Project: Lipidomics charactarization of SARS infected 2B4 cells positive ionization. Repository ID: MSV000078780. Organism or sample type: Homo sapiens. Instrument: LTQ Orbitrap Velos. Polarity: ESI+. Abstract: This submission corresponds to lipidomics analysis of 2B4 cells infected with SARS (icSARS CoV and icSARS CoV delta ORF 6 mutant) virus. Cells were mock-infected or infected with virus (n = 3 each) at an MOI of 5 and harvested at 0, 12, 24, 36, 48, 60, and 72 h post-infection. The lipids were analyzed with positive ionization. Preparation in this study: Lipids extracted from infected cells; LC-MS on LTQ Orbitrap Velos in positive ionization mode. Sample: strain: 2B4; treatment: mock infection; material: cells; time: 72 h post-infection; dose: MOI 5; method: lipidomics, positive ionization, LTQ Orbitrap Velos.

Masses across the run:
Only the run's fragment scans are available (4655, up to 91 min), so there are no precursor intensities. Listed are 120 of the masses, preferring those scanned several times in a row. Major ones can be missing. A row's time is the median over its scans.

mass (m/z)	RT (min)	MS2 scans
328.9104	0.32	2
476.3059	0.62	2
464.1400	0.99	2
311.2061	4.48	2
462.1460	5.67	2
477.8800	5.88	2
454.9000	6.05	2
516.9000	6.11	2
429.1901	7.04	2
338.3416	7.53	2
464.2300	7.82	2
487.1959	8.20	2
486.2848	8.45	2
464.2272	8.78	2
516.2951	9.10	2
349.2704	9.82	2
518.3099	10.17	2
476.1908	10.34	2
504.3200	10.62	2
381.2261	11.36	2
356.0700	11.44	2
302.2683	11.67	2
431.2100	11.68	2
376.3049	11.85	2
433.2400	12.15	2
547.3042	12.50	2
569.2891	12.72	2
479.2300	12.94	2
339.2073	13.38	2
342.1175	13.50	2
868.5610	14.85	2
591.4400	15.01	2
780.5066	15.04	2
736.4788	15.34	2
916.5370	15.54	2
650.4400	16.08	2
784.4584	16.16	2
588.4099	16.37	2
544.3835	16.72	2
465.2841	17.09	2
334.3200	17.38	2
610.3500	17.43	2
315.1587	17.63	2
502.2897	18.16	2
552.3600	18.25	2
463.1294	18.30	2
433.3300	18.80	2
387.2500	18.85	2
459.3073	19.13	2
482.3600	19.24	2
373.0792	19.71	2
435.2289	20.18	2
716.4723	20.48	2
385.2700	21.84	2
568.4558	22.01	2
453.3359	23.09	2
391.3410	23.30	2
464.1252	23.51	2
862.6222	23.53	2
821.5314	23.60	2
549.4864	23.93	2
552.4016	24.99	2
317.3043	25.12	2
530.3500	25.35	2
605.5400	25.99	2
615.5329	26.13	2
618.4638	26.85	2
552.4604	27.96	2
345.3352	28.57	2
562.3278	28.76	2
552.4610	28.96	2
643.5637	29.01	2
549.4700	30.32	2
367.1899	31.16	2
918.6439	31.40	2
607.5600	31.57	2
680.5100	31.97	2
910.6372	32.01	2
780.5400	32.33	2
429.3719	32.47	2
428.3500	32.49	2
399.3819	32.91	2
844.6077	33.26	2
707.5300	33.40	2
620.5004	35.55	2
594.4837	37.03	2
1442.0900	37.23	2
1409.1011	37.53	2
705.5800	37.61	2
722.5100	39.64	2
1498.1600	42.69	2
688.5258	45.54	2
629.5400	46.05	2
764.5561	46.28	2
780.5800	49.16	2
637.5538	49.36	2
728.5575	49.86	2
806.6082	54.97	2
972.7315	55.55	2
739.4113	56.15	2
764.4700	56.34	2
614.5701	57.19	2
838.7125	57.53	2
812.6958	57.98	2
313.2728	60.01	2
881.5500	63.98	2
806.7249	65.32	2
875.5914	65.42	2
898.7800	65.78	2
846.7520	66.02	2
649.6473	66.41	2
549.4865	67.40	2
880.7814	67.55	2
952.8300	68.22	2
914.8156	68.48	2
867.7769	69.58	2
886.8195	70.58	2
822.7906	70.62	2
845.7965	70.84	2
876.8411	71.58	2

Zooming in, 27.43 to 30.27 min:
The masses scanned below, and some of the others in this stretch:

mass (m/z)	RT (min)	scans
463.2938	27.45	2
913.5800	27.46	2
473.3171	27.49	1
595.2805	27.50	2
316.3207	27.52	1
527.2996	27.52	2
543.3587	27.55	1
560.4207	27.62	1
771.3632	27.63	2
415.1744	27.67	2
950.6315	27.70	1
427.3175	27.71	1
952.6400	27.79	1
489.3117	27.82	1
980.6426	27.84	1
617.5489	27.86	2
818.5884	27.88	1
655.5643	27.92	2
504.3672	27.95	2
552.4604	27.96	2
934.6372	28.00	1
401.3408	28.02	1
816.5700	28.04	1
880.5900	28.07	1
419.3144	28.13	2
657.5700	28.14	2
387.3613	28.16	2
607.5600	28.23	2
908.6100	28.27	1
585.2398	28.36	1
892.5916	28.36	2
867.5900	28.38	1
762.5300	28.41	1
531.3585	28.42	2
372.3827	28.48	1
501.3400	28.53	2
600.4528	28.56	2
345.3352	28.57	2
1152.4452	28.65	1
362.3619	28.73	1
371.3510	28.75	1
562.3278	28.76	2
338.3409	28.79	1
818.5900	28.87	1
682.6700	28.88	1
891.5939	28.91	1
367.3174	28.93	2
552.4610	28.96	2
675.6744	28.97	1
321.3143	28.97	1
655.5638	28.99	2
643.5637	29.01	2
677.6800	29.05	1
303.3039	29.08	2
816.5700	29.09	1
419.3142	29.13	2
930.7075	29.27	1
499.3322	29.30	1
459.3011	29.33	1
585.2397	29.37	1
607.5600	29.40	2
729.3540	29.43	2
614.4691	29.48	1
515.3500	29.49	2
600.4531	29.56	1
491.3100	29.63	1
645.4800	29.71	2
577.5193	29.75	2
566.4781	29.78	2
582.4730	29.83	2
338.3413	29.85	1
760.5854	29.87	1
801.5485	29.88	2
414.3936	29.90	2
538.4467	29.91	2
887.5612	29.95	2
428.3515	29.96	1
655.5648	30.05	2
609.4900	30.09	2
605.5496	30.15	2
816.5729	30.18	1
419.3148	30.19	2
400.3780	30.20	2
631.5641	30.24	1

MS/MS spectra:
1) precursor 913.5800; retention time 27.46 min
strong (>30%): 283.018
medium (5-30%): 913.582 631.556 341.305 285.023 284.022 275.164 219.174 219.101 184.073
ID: Ion C47H87NaO13P+, likely [M+Na]+ of C47H87O13P; structure open. Likely class: Glycerophospholipids.
Peak formulas, by exact mass:
  219.101 C13H15O3+
  219.174 C15H23O+
  275.164 C17H23O3+
  283.018 C6H13NaO9P+
  341.305 C21H41O3+
  913.582 precursor

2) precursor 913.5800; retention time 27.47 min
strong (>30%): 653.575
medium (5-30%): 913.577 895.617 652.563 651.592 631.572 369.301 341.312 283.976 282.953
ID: Ion C47H87NaO13P+, likely [M+Na]+ of C47H87O13P; structure open. A better scan would help confirm this.
Peak formulas, by exact mass:
  369.301 C22H41O4+
  913.577 precursor

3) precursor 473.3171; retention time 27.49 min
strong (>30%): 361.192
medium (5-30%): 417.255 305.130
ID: Best ion formula, uncertain: C29H46O3P+. Likely class: Benzene and substituted derivatives.
Peak formulas, by exact mass:
  305.130 C17H22O3P+
  361.192 C21H30O3P+
  417.255 C25H38O3P+

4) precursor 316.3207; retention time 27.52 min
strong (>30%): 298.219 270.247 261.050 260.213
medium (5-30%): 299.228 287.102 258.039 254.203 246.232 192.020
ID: Best ion formula, uncertain: C19H42NO2+.

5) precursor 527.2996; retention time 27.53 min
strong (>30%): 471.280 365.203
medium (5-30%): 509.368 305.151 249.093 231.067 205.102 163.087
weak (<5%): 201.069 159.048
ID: Best ion formula, uncertain: C31H43O7+. A better scan would help confirm this. Some main peaks are unassigned, so the spectrum may be mixed.

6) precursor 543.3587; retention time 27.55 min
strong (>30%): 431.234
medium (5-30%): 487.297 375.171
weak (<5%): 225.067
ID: Ion C33H52O4P+, likely [M+H]+ of C33H51O4P; structure open.
Peak formulas, by exact mass:
  375.171 C21H28O4P+
  431.234 C25H36O4P+
  487.297 C29H44O4P+

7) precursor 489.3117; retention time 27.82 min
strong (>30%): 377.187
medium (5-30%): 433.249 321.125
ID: Ion C29H46O4P+, likely [M+H]+ of C29H45O4P; structure open.
Peak formulas, by exact mass:
  321.125 C17H22O4P+
  377.187 C21H30O4P+
  433.249 C25H38O4P+
Possible structures for C29H45O4P [M+H]+ (probability):
  bis(2,4-ditert-butylphenyl) methyl phosphate, COP(=O)(Oc1ccc(C(C)(C)C)cc1C(C)(C)C)Oc1ccc(C(C)(C)C)cc1C(C)(C)C 20%
  not listed 80%

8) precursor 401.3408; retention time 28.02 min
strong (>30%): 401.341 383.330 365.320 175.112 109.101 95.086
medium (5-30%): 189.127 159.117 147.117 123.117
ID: Ion C27H45O2+, likely [M+H]+ of C27H44O2; structure open. Likely class: Steroids and steroid derivatives.
Peak formulas, by exact mass:
  95.086 C7H11+
  109.101 C8H13+
  123.117 C9H15+
  147.117 C11H15+
  159.117 C12H15+
  175.112 C12H15O+
  189.127 C13H17O+
  365.320 C27H41+
  383.330 C27H43O+
  401.341 precursor
Possible structures for C27H44O2 [M+H]+ (probability):
  CC(C)CCCC(C)C1CCC2C3CC(O)C4=CC(=O)CCC4(C)C3CCC12C 15%
  CC(C)CCCC(C)C1CCC2C3CCC45OC4C(=O)CCC5(C)C3CCC12C 8%
  CC(C)CCCC(C)C1CCC2C3C(O)CC4=CCC(=O)CC4(C)C3CCC12C 7%
  not listed 70%

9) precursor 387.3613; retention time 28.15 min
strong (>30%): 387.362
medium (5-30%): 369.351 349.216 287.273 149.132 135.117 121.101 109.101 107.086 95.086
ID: Composition C27H47O+; not identified further. Likely class: Steroids and steroid derivatives.
Peak formulas, by exact mass:
  95.086 C7H11+
  107.086 C8H11+
  109.101 C8H13+
  121.101 C9H13+
  135.117 C10H15+
  149.132 C11H17+
  287.273 C21H35+
  369.351 C27H45+
  387.362 precursor

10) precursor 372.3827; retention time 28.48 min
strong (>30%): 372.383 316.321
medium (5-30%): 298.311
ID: Composition C23H50NO2+; not identified further.
Peak formulas, by exact mass:
  298.311 C19H40NO+
  316.321 C19H42NO2+
  372.383 precursor

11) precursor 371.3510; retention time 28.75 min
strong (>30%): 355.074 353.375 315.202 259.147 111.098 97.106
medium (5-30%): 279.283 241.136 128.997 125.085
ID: Not annotated.

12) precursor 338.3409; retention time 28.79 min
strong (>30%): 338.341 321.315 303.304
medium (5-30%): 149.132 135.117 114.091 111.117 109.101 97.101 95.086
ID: Ion C22H44NO+, likely [M+H]+ of C22H43NO; structure open. Likely class: Fatty Acyls.
Peak formulas, by exact mass:
  95.086 C7H11+
  97.101 C7H13+
  109.101 C8H13+
  111.117 C8H15+
  114.091 C6H12NO+
  135.117 C10H15+
  149.132 C11H17+
  303.304 C22H39+
  321.315 C22H41O+
  338.341 precursor

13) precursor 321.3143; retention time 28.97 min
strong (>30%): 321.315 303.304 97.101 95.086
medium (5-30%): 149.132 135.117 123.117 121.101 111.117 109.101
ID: Level 3: related to the [M+H-H2O]+ ion of Lactobacillic acid, CCCCCCC1CC1CCCCCCCCCC(=O)O, with +C3H6 (+42.0470 Da). Ion formula C22H41O+.
Peak formulas, by exact mass:
  95.086 C7H11+
  97.101 C7H13+
  109.101 C8H13+
  111.117 C8H15+
  121.101 C9H13+
  123.117 C9H15+
  135.117 C10H15+
  149.132 C11H17+
  303.304 C22H39+
  321.315 precursor

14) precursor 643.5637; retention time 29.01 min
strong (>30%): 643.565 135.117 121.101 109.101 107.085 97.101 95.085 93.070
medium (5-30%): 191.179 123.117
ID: Best ion formula, uncertain: C42H75O4+.
Peak formulas, by exact mass:
  93.070 C7H9+
  95.085 C7H11+
  97.101 C7H13+
  107.085 C8H11+
  109.101 C8H13+
  121.101 C9H13+
  123.117 C9H15+
  135.117 C10H15+
  191.179 C14H23+
  643.565 precursor

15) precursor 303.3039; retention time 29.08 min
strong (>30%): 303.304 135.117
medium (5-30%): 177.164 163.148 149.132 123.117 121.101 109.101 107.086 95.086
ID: Composition C22H39+; not identified further.
Peak formulas, by exact mass:
  95.086 C7H11+
  107.086 C8H11+
  109.101 C8H13+
  121.101 C9H13+
  123.117 C9H15+
  135.117 C10H15+
  149.132 C11H17+
  163.148 C12H19+
  177.164 C13H21+
  303.304 precursor
Possible structures for C22H38 [M+H]+ (probability):
  CCC=CCC=CCC=CCC=CCCCCCCCCC (in silico) 11%
  not listed 89%

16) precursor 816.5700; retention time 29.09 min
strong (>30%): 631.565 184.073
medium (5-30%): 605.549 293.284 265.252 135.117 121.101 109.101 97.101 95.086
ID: Lipid: PS 38:2 (C44H82NO10P, [M+H]+). Sum composition; the individual chains are not resolved.
Peak formulas, by exact mass:
  95.086 C7H11+
  97.101 C7H13+
  109.101 C8H13+
  121.101 C9H13+
  135.117 C10H15+
  265.252 C18H33O+
  293.284 C20H37O+
  605.549 C39H73O4+
  631.565 C41H75O4+

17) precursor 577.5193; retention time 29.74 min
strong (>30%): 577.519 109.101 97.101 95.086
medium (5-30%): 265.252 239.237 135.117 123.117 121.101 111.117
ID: Composition C37H69O4+; not identified further. Likely class: Glycerolipids.
Peak formulas, by exact mass:
  95.086 C7H11+
  97.101 C7H13+
  109.101 C8H13+
  111.117 C8H15+
  121.101 C9H13+
  123.117 C9H15+
  135.117 C10H15+
  239.237 C16H31O+
  265.252 C18H33O+
  577.519 precursor

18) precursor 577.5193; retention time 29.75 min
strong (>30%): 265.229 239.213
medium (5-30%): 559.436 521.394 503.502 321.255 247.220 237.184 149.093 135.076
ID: Composition C37H69O4+; not identified further. A better scan would help confirm this. Some main peaks are unassigned, so the spectrum may be mixed.

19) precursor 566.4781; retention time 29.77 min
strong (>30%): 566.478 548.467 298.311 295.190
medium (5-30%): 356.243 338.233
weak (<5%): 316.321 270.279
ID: Best ion formula, uncertain: C34H64NO5+. A better scan would help confirm this.
Peak formulas, by exact mass:
  295.190 C17H27O4+
  298.311 C19H40NO+
  316.321 C19H42NO2+
  338.233 C19H32NO4+
  356.243 C19H34NO5+
  548.467 C34H62NO4+
  566.478 precursor

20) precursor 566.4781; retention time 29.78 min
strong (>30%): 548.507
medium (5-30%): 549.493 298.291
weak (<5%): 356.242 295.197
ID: Best ion formula, uncertain: C34H64NO5+. A better scan would help confirm this. Some main peaks are unassigned, so the spectrum may be mixed.

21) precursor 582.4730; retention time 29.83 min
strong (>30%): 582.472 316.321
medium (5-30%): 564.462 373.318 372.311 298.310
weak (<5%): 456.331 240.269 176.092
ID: Ranked ion formulas (unconfirmed): C34H64NO6+, score 0.90. Top candidate: [M+H]+ of C34H63NO6. Assuming C34H64NO6+: peaks explained: 564.462 C34H62NO5+, 372.311 C21H42NO4+, 316.321 C19H42NO2+, 298.310 C19H40NO+, 240.269 C16H34N+.

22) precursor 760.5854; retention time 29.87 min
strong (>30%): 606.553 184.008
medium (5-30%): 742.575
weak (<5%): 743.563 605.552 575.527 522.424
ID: Best ion formula, uncertain: C42H83NO8P+.

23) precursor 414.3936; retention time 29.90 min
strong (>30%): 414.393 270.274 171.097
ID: Best ion formula, uncertain: C25H52NO3+. A better scan would help confirm this. Some main peaks are unassigned, so the spectrum may be mixed.

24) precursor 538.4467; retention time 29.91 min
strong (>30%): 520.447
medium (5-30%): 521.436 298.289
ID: Best ion formula, uncertain: C32H60NO5+. A better scan would help confirm this. Some main peaks are unassigned, so the spectrum may be mixed.

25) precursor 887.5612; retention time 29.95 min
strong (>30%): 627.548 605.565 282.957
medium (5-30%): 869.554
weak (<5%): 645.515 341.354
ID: Ion C47H84O13P+, likely [M+H]+ of C47H83O13P; structure open. A better scan would help confirm this.
Peak formulas, by exact mass:
  869.554 C47H82O12P+

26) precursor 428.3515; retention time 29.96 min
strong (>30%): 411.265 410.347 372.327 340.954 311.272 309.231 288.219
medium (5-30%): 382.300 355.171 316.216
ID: Best ion formula, uncertain: C28H46NO2+. Some main peaks are unassigned, so the spectrum may be mixed.

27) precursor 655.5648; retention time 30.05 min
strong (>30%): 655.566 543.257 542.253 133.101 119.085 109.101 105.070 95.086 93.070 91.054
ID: Composition C43H75O4+; not identified further. Likely class: Glycerolipids.
Peak formulas, by exact mass:
  91.054 C7H7+
  93.070 C7H9+
  95.086 C7H11+
  105.070 C8H9+
  109.101 C8H13+
  119.085 C9H11+
  133.101 C10H13+
  655.566 precursor

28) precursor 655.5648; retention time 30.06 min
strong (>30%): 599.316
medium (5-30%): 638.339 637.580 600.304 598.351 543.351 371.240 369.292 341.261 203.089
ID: Composition C43H75O4+; not identified further. A better scan would help confirm this. Some main peaks are unassigned, so the spectrum may be mixed.

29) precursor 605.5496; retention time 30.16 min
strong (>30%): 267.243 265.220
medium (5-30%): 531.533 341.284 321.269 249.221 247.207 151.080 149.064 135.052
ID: Composition C39H73O4+; not identified further. A better scan would help confirm this.

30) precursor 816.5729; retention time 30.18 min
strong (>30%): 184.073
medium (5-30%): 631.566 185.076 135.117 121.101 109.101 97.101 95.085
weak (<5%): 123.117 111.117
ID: Ion C44H83NO10P+, likely [M+H]+ of C44H82NO10P; structure open. Likely class: Glycerophospholipids.
Peak formulas, by exact mass:
  95.085 C7H11+
  97.101 C7H13+
  109.101 C8H13+
  111.117 C8H15+
  121.101 C9H13+
  123.117 C9H15+
  135.117 C10H15+
  184.073 C5H15NO4P+
  631.566 C41H75O4+

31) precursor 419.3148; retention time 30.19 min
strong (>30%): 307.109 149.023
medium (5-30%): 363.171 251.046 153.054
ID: Ion C26H43O4+, likely [M+H]+ of C26H42O4; structure open.

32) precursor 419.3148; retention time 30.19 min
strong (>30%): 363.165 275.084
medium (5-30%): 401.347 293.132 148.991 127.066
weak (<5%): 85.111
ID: Composition C26H43O4+; not identified further. A better scan would help confirm this. Some main peaks are unassigned, so the spectrum may be mixed.

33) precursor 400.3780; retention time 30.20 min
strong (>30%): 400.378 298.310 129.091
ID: Best ion formula, uncertain: C24H50NO3+.
Peak formulas, by exact mass:
  129.091 C7H13O2+
  298.310 C19H40NO+
  400.378 precursor

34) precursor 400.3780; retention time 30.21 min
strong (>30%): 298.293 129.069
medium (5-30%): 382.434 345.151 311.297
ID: Best ion formula, uncertain: C24H50NO3+. Some main peaks are unassigned, so the spectrum may be mixed.

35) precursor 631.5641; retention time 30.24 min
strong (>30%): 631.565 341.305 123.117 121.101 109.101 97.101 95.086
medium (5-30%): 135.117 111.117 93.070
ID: Ion C41H75O4+, likely [M+H-H2O]+ of C41H76O5; structure open. Likely class: Glycerolipids.
Peak formulas, by exact mass:
  93.070 C7H9+
  95.086 C7H11+
  97.101 C7H13+
  109.101 C8H13+
  111.117 C8H15+
  121.101 C9H13+
  123.117 C9H15+
  135.117 C10H15+
  341.305 C21H41O3+
  631.565 precursor

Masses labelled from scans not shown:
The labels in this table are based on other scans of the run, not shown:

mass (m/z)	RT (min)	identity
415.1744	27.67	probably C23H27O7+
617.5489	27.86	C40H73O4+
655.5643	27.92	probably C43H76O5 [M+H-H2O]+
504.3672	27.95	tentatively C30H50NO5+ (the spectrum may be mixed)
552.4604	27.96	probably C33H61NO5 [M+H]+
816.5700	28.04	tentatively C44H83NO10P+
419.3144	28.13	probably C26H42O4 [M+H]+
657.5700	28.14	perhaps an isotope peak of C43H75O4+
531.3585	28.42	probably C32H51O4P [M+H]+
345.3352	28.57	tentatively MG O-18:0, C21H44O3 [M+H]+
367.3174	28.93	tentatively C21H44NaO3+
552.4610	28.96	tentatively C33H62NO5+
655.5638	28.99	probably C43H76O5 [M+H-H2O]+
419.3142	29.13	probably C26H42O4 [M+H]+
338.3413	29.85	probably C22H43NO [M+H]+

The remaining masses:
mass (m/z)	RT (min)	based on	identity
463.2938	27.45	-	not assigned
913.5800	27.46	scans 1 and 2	probably C47H87O13P [M+Na]+
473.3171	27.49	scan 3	tentatively C29H46O3P+
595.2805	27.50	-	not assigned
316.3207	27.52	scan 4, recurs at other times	tentatively C19H42NO2+ (perhaps background, or a peak's tail)
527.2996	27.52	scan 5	tentatively C31H43O7+ (the spectrum may be mixed)
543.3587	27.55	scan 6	probably C33H51O4P [M+H]+
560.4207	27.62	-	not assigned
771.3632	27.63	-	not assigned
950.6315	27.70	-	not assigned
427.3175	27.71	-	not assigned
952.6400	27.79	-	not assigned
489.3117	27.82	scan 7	probably C29H45O4P [M+H]+
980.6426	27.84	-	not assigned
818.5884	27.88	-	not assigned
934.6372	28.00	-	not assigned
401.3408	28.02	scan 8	probably C27H44O2 [M+H]+
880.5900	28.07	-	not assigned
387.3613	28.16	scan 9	C27H47O+
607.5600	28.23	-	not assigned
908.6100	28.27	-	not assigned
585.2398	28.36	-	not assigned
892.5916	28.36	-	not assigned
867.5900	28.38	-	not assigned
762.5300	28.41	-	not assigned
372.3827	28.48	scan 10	C23H50NO2+
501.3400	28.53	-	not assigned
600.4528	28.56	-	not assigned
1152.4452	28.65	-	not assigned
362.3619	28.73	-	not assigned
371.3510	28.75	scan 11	not assigned
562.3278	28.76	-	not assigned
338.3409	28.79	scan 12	probably C22H43NO [M+H]+
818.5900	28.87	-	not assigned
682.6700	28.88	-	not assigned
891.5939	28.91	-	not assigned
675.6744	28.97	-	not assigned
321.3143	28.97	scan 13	C22H41O+
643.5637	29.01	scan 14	tentatively C42H75O4+
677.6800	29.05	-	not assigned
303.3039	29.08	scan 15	C22H39+
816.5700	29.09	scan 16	PS 38:2, C44H82NO10P [M+H]+
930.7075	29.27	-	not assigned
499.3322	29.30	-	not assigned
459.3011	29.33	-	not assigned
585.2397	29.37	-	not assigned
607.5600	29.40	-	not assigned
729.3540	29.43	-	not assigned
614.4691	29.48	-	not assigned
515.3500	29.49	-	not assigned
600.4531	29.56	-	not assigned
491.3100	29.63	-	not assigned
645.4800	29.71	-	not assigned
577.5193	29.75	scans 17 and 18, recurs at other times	C37H69O4+ (perhaps background, or a peak's tail)
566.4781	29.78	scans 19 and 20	tentatively C34H64NO5+
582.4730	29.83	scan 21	not assigned
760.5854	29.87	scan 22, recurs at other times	tentatively C42H83NO8P+ (perhaps background, or a peak's tail)
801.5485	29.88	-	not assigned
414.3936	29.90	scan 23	tentatively C25H52NO3+ (the spectrum may be mixed)
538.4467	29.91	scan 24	tentatively C32H60NO5+ (the spectrum may be mixed)
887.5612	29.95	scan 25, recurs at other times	probably C47H83O13P [M+H]+ (perhaps background, or a peak's tail)
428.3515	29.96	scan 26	tentatively C28H46NO2+ (the spectrum may be mixed)
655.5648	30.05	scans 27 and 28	C43H75O4+
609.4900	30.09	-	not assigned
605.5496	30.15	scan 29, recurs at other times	probably C39H73O4+ (perhaps background, or a peak's tail)
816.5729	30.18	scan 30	probably C44H82NO10P [M+H]+
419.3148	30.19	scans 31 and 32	probably C26H42O4 [M+H]+
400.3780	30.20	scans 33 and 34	tentatively C24H50NO3+
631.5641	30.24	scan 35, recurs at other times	probably C41H76O5 [M+H-H2O]+ (perhaps background, or a peak's tail)